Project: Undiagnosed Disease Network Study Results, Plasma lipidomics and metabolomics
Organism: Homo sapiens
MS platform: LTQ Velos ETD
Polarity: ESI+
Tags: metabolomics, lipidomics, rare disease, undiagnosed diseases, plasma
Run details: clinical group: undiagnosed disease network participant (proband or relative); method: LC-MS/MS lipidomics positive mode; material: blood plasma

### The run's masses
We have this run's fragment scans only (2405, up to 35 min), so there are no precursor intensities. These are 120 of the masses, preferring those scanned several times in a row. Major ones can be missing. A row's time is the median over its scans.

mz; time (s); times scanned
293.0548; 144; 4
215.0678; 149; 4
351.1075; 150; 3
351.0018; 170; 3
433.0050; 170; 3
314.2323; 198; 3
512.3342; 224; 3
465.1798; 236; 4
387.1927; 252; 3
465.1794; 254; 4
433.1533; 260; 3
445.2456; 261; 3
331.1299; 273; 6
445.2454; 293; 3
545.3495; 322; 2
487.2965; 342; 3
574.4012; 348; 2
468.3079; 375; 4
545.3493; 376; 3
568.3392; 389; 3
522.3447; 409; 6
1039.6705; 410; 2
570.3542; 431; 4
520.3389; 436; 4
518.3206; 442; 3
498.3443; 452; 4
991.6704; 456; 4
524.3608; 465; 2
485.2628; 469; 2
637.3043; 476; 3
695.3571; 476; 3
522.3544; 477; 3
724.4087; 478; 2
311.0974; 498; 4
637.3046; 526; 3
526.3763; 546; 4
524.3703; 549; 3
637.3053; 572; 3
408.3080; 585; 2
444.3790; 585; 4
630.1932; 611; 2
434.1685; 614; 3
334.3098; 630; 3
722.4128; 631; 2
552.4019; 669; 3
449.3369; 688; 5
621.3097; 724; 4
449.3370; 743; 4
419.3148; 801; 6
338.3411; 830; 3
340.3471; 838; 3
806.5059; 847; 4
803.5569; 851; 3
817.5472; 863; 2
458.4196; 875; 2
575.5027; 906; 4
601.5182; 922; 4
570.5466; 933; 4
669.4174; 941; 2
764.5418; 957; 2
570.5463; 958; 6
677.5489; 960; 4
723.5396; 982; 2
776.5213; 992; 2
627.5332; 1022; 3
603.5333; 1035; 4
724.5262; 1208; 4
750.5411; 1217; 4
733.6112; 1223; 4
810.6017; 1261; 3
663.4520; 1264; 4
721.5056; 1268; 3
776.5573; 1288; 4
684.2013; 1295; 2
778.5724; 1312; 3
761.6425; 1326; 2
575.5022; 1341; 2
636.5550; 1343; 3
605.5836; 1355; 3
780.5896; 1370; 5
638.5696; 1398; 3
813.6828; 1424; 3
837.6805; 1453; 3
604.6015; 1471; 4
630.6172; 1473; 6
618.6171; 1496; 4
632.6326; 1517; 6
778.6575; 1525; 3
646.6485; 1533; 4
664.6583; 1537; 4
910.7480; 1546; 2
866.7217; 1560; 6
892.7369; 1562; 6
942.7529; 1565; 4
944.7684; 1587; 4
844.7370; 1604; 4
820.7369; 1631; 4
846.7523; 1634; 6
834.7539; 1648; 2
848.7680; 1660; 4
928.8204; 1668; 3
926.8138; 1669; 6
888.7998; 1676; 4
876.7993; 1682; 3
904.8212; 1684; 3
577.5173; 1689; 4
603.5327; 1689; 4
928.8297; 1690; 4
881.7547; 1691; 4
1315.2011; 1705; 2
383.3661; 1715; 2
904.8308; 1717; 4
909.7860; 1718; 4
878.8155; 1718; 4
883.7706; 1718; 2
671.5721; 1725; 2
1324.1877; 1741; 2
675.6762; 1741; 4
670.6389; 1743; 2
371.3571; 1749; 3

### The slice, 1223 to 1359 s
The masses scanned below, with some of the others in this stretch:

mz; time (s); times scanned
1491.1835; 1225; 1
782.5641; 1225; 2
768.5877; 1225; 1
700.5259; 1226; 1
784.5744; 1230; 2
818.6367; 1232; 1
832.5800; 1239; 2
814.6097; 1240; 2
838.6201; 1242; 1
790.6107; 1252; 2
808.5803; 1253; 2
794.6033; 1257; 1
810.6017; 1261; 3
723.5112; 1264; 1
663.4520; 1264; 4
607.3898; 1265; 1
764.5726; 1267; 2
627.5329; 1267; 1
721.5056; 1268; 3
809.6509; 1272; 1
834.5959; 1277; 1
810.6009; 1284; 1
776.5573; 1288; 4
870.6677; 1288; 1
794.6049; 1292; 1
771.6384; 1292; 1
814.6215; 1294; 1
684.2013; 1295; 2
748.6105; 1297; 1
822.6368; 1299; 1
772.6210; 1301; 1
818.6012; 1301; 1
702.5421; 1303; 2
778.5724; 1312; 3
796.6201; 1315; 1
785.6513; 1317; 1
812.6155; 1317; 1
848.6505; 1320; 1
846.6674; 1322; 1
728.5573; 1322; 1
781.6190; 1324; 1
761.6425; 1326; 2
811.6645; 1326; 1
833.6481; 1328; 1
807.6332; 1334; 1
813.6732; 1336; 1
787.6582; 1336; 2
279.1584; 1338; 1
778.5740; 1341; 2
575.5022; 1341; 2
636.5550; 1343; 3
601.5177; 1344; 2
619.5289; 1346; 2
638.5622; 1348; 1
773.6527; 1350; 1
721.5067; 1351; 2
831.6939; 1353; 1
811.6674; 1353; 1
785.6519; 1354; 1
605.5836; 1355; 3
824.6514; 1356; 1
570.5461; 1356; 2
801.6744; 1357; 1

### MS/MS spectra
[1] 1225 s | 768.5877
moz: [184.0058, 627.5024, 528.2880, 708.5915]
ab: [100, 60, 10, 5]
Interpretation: Tentative composition C44H83NO7P+. A better scan would help confirm this.

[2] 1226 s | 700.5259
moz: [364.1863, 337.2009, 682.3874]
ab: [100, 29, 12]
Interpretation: Tentative composition C39H75NO7P+.

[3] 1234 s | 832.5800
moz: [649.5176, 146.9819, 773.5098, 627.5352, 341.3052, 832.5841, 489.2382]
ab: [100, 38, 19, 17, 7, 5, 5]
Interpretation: A weak lead: PC 38:4, C46H84NO8P, [M+Na]+. Confidence 0.50.
Peak formulas, by exact mass: 146.9819 = C2H5NaO4P+ | 341.3052 = C21H41O3+ | 489.2382 = C25H39NaO6P+ | 627.5352 = C41H71O4+ | 773.5098 = C43H75NaO8P+ | 832.5841 = C46H84NNaO8P+ (precursor)

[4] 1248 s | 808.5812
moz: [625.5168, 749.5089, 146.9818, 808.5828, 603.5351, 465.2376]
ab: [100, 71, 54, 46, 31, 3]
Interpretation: Tentative composition C44H84NNaO8P+. Confidence 0.64. Likely class: Glycerophospholipids.
Peak formulas, by exact mass: 146.9818 = C2H5NaO4P+ | 603.5351 = C39H71O4+ | 749.5089 = C41H75NaO8P+ | 808.5828 = C44H84NNaO8P+ (precursor)

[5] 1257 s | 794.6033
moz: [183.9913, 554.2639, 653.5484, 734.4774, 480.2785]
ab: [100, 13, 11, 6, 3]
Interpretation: Tentative composition C46H85NO7P+. Confidence 0.85. Likely class: Glycerophospholipids.
Peak formulas, by exact mass: 183.9913 = C7H5O4P+•

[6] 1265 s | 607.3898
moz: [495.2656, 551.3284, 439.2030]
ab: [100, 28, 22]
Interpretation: Likely formula C38H55O4P ([M+H]+, ion C38H56O4P+). Confidence 0.88.
Possible structures for C38H55O4P [M+H]+ (probability): 0.16 CC(C)(C)c1ccc(OP(=O)(Oc2ccc(C(C)(C)C)cc2C(C)(C)C)Oc2ccc(C(C)(C)C)cc2C(C)(C)C)cc1 (in silico) | 0.04 (2-tert-butylphenyl) bis(2,4-ditert-butylphenyl) phosphate, CC(C)(C)c1ccc(OP(=O)(Oc2ccccc2C(C)(C)C)Oc2ccc(C(C)(C)C)cc2C(C)(C)C)c(C(C)(C)C)c1 | 0.80 something else
Peak formulas, by exact mass: 439.2030 = C26H32O4P+ | 495.2656 = C30H40O4P+ | 551.3284 = C34H48O4P+

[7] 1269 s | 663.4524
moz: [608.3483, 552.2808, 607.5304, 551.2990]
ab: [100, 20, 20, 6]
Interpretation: The ion is C42H64O4P+. A better scan would help confirm this. Some main peaks are unassigned, so the spectrum may be mixed.

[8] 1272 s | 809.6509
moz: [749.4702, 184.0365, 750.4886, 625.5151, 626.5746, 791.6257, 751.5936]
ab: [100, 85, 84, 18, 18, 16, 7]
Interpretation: Tentative composition C47H90N2O6P+. A better scan would help confirm this. Some main peaks are unassigned, so the spectrum may be mixed.

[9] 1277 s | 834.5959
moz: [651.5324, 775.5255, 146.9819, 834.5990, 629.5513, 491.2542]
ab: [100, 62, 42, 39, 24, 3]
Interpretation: Tentative composition C46H86NNaO8P+. Confidence 0.59. Likely class: Glycerophospholipids.
Peak formulas, by exact mass: 146.9819 = C2H5NaO4P+ | 629.5513 = C41H73O4+ | 775.5255 = C43H77NaO8P+ | 834.5990 = C46H86NNaO8P+ (precursor)

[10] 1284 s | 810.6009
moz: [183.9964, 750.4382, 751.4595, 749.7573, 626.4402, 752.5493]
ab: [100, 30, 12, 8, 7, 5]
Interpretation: Tentative composition C46H85NO8P+. A better scan would help confirm this.

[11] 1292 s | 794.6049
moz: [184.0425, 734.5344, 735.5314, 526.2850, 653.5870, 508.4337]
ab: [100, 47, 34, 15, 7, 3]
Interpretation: The ion is C46H85NO7P+. A better scan would help confirm this.

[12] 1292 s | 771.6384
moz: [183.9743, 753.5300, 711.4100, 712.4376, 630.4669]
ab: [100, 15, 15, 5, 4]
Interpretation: Tentative composition C44H88N2O6P+. A better scan would help confirm this.

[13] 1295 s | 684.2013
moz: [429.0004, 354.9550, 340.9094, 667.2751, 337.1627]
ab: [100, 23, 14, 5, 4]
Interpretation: Reads as siloxane background ion. A better scan would help confirm this. Confidence 0.93.

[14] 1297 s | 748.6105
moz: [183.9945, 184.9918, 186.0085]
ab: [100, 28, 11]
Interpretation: Tentative composition C42H85NO7P+. The selected precursor is its M+2 isotope peak.

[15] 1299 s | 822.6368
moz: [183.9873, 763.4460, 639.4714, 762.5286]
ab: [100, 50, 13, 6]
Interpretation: Tentative composition C48H89NO7P+. A better scan would help confirm this.

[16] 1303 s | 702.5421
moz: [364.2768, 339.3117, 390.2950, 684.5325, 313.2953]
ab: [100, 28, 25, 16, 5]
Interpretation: The ion is C39H77NO7P+. Confidence 0.91. Likely class: Glycerophospholipids. A better scan would help confirm this.
Peak formulas, by exact mass: 684.5325 = C39H75NO6P+

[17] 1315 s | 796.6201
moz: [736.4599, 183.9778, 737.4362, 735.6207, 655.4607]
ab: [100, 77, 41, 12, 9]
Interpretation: Tentative composition C46H87NO7P+. A better scan would help confirm this.

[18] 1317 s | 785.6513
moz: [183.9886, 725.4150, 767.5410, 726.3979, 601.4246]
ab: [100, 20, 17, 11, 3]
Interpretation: The ion is C45H90N2O6P+.

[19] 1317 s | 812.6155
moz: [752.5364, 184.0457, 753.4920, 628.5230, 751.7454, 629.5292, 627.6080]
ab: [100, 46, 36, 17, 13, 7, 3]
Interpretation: Tentative composition C46H87NO8P+. Confidence 0.89. Likely class: Glycerophospholipids. A better scan would help confirm this.
Peak formulas, by exact mass: 628.5230 = C44H68O2+• | 752.5364 = C43H77O8P+•

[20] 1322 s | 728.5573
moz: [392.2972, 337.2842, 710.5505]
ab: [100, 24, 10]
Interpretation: Tentative composition C41H79NO7P+. A better scan would help confirm this.

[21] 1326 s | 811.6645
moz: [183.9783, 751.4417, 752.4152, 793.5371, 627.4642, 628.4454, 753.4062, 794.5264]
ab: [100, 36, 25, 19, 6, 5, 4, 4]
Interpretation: Tentative composition C47H92N2O6P+. A better scan would help confirm this.

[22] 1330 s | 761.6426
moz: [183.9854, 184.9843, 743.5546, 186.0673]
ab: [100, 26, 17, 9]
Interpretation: Tentative composition C43H88N2O6P+. The selected precursor is its M+2 isotope peak.

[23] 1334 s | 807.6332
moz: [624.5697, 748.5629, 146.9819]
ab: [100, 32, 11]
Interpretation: A weak lead: SM 40:2;O2, C45H89N2O6P, [M+Na]+. Confidence 0.51.
Peak formulas, by exact mass: 146.9819 = C2H5NaO4P+ | 748.5629 = C42H80NNaO6P+

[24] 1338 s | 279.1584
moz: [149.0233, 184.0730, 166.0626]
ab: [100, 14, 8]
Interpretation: Tentatively Dibutyl phthalate, CCCCOC(=O)c1ccccc1C(=O)OCCCC or a related isomer (C16H22O4, [M+H]+). Confidence 0.50. Likely class: Benzene and substituted derivatives.
Peak formulas, by exact mass: 149.0233 = C8H5O3+

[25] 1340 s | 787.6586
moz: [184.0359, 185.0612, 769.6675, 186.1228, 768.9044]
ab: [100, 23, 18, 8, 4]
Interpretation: Tentative composition C45H90N2O6P+. The selected precursor is its M+2 isotope peak.

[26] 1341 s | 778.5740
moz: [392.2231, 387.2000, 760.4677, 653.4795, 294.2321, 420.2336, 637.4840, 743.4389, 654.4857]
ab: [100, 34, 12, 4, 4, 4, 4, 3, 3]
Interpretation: The ion is C45H81NO7P+. A better scan would help confirm this. Confidence 0.97.
Peak formulas, by exact mass: 392.2231 = C25H30NO3+

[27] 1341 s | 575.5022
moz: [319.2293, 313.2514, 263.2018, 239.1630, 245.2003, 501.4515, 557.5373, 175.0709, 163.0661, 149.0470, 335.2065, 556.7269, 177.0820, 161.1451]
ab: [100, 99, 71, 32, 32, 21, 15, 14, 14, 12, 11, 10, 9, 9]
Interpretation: Tentative composition C37H67O4+.

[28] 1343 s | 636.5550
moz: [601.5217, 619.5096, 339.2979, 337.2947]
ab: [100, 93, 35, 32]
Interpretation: The ion is C39H74NO5+.

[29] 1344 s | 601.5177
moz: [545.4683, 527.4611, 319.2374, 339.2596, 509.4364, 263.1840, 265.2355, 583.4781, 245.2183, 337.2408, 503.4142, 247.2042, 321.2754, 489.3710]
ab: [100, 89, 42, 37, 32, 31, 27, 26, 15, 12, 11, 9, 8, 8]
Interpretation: Tentative composition C39H69O4+. A better scan would help confirm this.

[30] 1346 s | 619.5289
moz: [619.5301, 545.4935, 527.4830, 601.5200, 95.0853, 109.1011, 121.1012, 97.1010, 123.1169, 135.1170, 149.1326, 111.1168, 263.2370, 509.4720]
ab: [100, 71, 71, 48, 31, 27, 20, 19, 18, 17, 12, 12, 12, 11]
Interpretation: Tentative composition C39H71O5+.
Peak formulas, by exact mass: 95.0853 = C7H11+ | 97.1010 = C7H13+ | 109.1011 = C8H13+ | 111.1168 = C8H15+ | 121.1012 = C9H13+ | 123.1169 = C9H15+ | 135.1170 = C10H15+ | 149.1326 = C11H17+ | 263.2370 = C18H31O+ | 509.4720 = C36H61O+ | 527.4830 = C36H63O2+ | 545.4935 = C36H65O3+ | 601.5200 = C39H69O4+ | 619.5301 = C39H71O5+ (precursor)

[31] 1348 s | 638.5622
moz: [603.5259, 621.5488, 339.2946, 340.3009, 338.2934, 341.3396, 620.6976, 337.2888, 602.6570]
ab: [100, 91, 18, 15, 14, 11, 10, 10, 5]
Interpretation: Reads as inorganic or metal-containing ion. Confidence 0.80.

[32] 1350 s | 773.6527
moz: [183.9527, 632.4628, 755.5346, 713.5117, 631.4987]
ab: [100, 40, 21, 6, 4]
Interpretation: The ion is C44H90N2O6P+. A better scan would help confirm this. Some main peaks are unassigned, so the spectrum may be mixed.

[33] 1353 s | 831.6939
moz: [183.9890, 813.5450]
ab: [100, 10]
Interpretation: Likely formula C47H95N2O7P ([M+H]+, ion C47H96N2O7P+). A better scan would help confirm this. Confidence 0.77.

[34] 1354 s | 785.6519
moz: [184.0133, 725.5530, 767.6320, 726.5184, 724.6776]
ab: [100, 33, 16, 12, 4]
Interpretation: Probably SM 40:2;O2, C45H89N2O6P, as [M+H]+. Confidence 0.82.

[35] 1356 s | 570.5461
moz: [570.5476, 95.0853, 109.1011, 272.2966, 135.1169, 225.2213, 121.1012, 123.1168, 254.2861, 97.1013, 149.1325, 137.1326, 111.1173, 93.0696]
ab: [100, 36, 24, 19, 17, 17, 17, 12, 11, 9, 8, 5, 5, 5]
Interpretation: Tentative composition C35H72NO4+. A better scan would help confirm this. Confidence 0.65.
Peak formulas, by exact mass: 93.0696 = C7H9+ | 95.0853 = C7H11+ | 97.1013 = C7H13+ | 109.1011 = C8H13+ | 111.1173 = C8H15+ | 121.1012 = C9H13+ | 123.1168 = C9H15+ | 135.1169 = C10H15+ | 137.1326 = C10H17+ | 149.1325 = C11H17+ | 225.2213 = C15H29O+ | 570.5476 = C35H72NO4+ (precursor)

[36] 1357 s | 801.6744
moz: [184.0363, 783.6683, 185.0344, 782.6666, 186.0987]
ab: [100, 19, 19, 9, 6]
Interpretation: A weak lead: SM 41:2;O2, C46H91N2O6P, [M+H]+. The selected precursor is its M+2 isotope peak. Confidence 0.61.

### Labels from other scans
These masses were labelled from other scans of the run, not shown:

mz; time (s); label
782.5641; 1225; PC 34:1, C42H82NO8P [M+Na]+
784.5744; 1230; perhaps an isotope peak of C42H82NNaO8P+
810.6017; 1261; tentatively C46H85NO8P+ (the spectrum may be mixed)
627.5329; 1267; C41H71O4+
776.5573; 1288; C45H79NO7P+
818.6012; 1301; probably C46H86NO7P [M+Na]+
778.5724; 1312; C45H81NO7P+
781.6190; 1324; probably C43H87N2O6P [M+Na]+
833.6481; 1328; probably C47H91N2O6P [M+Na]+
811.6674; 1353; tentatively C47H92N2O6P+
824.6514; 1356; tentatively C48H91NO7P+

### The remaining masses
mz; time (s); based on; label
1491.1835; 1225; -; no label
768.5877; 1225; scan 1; tentatively C44H83NO7P+
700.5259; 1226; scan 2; tentatively C39H75NO7P+
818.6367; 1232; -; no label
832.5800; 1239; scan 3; tentatively PC 38:4, C46H84NO8P [M+Na]+
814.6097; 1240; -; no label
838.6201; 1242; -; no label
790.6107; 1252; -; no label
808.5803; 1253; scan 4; tentatively C44H84NNaO8P+
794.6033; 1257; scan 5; tentatively C46H85NO7P+
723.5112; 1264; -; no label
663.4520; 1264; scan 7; probably C42H64O4P+ (the spectrum may be mixed)
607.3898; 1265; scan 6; probably C38H55O4P [M+H]+
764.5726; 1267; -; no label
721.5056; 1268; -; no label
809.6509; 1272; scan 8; tentatively C47H90N2O6P+ (the spectrum may be mixed)
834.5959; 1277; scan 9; tentatively C46H86NNaO8P+
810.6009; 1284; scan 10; tentatively C46H85NO8P+
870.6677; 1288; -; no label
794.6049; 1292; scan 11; probably C46H85NO7P+
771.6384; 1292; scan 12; tentatively C44H88N2O6P+
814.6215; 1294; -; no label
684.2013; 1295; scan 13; probably a siloxane background ion
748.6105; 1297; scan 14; perhaps an isotope peak of C42H85NO7P+
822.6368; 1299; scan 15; tentatively C48H89NO7P+
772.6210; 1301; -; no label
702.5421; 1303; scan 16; probably C39H77NO7P+
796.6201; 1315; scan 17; tentatively C46H87NO7P+
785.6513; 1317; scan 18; probably C45H90N2O6P+
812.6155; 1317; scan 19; tentatively C46H87NO8P+
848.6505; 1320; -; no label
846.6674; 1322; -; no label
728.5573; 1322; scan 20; tentatively C41H79NO7P+
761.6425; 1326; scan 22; perhaps an isotope peak of C43H88N2O6P+
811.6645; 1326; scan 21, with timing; probably [M+H]+ of the molecule that gives 833.6481 (C47H91N2O6P)
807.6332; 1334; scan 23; tentatively SM 40:2;O2, C45H89N2O6P [M+Na]+
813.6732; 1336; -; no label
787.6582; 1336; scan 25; perhaps an isotope peak of C45H90N2O6P+
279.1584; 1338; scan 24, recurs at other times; tentatively Dibutyl phthalate or an isomer, C16H22O4 [M+H]+, usually a lab contaminant (perhaps background, or a peak's tail)
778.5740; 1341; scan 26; probably C45H81NO7P+
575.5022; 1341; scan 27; tentatively C37H67O4+
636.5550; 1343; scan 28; probably C39H74NO5+
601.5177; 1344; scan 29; tentatively C39H69O4+
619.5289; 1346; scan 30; tentatively C39H71O5+
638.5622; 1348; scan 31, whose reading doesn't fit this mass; no label
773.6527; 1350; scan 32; probably C44H90N2O6P+ (the spectrum may be mixed)
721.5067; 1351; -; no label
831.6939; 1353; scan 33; probably C47H95N2O7P [M+H]+
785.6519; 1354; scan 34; likely SM 40:2;O2, C45H89N2O6P [M+H]+
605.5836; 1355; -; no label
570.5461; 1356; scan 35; tentatively C35H72NO4+
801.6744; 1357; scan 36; perhaps an isotope peak of C46H92N2O6P+

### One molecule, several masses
- At 1328 s, 2 masses probably come from one molecule, C47H91N2O6P: 833.6481 [M+Na]+ and 811.6645 [M+H]+.